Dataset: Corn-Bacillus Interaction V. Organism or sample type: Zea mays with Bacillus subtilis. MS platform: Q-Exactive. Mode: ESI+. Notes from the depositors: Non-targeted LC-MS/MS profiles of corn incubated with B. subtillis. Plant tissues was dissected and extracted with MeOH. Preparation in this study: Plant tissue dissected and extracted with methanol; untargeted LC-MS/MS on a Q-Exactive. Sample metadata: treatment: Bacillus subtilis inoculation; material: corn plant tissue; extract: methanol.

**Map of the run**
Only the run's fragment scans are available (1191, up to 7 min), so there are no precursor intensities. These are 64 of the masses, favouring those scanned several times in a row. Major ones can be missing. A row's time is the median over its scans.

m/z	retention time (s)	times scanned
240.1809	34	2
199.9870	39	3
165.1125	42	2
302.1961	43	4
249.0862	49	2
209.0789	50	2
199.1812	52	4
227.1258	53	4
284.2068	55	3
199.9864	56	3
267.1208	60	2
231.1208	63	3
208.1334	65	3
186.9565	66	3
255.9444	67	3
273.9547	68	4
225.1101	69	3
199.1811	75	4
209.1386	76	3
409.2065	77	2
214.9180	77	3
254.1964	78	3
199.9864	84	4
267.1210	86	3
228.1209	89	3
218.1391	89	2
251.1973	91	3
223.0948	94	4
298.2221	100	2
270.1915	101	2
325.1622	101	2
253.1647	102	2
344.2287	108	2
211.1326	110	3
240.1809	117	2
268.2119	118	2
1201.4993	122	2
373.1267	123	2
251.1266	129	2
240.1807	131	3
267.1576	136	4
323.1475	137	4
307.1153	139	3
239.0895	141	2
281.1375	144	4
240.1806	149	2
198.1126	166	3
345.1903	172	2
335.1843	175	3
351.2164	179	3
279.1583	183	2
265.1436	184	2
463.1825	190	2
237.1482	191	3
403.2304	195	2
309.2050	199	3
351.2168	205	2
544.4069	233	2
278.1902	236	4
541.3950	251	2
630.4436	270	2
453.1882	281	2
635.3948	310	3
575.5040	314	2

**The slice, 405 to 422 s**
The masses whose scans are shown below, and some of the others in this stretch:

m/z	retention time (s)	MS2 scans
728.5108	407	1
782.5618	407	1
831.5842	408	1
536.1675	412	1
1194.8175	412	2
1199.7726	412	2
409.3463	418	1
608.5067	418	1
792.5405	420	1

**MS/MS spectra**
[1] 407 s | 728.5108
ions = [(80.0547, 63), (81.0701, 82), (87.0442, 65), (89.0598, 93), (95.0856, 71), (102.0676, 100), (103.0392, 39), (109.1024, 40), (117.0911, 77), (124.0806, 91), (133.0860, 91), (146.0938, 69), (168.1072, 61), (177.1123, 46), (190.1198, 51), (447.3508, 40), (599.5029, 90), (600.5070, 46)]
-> Small ions: 133.0860 C6H13O3+, 117.0911 C6H13O2+, 103.0392 C4H7O3+, 95.0856 C7H11+, 89.0598 C4H9O2+, 87.0442 C4H7O2+, 81.0701 C6H9+. Commonly read as 133.0860 (polyethylene glycol unit), 89.0598 (polyethylene glycol unit), though other structures fit.

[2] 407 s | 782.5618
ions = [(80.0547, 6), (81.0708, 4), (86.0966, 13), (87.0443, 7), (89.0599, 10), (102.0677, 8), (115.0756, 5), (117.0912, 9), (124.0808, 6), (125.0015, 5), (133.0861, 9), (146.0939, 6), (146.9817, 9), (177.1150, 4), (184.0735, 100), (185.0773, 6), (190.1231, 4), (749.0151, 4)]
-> Small ions: 133.0861 C6H13O3+, 117.0912 C6H13O2+, 89.0599 C4H9O2+, 87.0443 C4H7O2+, 86.0966 C5H12N+.

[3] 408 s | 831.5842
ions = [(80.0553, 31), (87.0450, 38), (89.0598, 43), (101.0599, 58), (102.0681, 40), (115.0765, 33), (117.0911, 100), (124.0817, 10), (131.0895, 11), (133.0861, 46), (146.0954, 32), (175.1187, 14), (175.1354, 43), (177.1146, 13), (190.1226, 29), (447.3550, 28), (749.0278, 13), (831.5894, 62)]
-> Best ion formula, uncertain: C47H85NaO8P+. This ion alone may not settle the call. Estimated probability 0.54.
Assigned peaks: 87.0450: C4H7O2+; 101.0599: C5H9O2+; 117.0911: C6H13O2+; 831.5894: precursor

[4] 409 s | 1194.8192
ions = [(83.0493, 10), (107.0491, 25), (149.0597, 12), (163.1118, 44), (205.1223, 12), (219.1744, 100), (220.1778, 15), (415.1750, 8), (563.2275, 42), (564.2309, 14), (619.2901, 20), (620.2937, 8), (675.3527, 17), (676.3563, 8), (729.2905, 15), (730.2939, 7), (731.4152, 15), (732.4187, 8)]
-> [M+NH4]+ of C73H108O12, probably Antioxidant 1010, CC(C)(C)c1cc(CCC(=O)OCC(COC(=O)CCc2cc(C(C)(C)C)c(O)c(C(C)(C)C)c2)(COC(=O)CCc2cc(C(C)(C)C)c(O)c(C(C)(C)C)c2)COC(=O)CCc2cc(C(C)(C)C)c(O)c(C(C)(C)C)c2)cc(C(C)(C)C)c1O. Estimated probability 0.84.
Chance of each structure for C73H108O12 [M+NH4]+: Antioxidant 1010, CC(C)(C)c1cc(CCC(=O)OCC(COC(=O)CCc2cc(C(C)(C)C)c(O)c(C(C)(C)C)c2)(COC(=O)CCc2cc(C(C)(C)C)c(O)c(C(C)(C)C)c2)COC(=O)CCc2cc(C(C)(C)C)c(O)c(C(C)(C)C)c2)cc(C(C)(C)C)c1O: 84%; something else: 16%
Assigned peaks: 83.0493: C5H7O+; 107.0491: C7H7O+ hydroxybenzyl; 149.0597: C9H9O2+; 163.1118: C11H15O+; 205.1223: C13H17O2+; 219.1744: C15H23O+ from *Cc1cc(C(C)(C)C)c(O)c(C(C)(C)C)c1; 415.1750: C23H27O7+; 675.3527: C40H51O9+; 729.2905: C41H45O12+; 731.4152: C44H59O9+

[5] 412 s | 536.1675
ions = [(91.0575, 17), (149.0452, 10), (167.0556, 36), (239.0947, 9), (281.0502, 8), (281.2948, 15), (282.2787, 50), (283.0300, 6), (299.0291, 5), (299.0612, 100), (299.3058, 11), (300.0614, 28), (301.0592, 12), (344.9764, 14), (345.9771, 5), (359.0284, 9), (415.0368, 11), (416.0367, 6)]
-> Likely siloxane background ion. Estimated probability 0.95.

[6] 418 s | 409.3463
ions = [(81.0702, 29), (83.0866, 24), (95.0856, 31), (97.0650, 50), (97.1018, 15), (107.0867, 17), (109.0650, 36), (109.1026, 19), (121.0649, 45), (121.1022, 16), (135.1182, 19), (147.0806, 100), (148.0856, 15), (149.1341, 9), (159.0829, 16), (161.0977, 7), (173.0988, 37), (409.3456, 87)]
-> Best ion formula, uncertain: C29H45O+. Estimated probability 0.74.
Assigned peaks: 81.0702: C6H9+; 95.0856: C7H11+; 97.0650: C6H9O+; 97.1018: C7H13+; 109.0650: C7H9O+; 121.0649: C8H9O+; 147.0806: C10H11O+; 409.3456: precursor

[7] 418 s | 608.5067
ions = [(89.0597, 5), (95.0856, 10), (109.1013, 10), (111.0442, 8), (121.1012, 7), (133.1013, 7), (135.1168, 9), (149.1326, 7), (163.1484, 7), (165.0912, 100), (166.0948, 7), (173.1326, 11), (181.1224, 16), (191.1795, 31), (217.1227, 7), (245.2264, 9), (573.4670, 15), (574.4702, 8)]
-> Formula candidates: C40H66NO3+ 0.31. Losses from the precursor: H2O + NH3 to 573.4670. Small ions: 173.1326 C13H17+, 163.1484 C12H19+, 149.1326 C11H17+, 135.1168 C10H15+, 133.1013 C10H13+, 121.1012 C9H13+, 111.0442 C6H7O2+, 109.1013 C8H13+, 95.0856 C7H11+, 89.0597 C4H9O2+.

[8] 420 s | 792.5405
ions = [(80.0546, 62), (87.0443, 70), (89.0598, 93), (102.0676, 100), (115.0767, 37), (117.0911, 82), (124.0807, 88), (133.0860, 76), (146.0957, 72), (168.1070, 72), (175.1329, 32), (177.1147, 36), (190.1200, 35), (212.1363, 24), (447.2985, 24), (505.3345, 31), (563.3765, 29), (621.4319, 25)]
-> Small ions: 146.0957 C10H12N+, 133.0860 C6H13O3+, 117.0911 C6H13O2+, 89.0598 C4H9O2+, 87.0443 C4H7O2+. Commonly read as 133.0860 (polyethylene glycol unit), 89.0598 (polyethylene glycol unit), though other structures fit.

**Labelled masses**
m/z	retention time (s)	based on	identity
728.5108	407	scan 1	unlabelled
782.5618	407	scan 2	unlabelled
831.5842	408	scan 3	tentatively C47H85NaO8P+
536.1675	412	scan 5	probably a siloxane background ion
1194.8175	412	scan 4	likely Antioxidant 1010, C73H108O12 [M+NH4]+, usually a lab contaminant
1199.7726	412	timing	probably [M+Na]+ of the molecule that gives 1194.8175 (likely Antioxidant 1010), usually a lab contaminant
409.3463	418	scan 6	tentatively C29H45O+
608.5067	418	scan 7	unlabelled
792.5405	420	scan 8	unlabelled

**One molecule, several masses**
- At 412 s, 2 masses probably come from one molecule, likely Antioxidant 1010 (C73H108O12), usually a lab contaminant: 1194.8175 [M+NH4]+ and 1199.7726 [M+Na]+.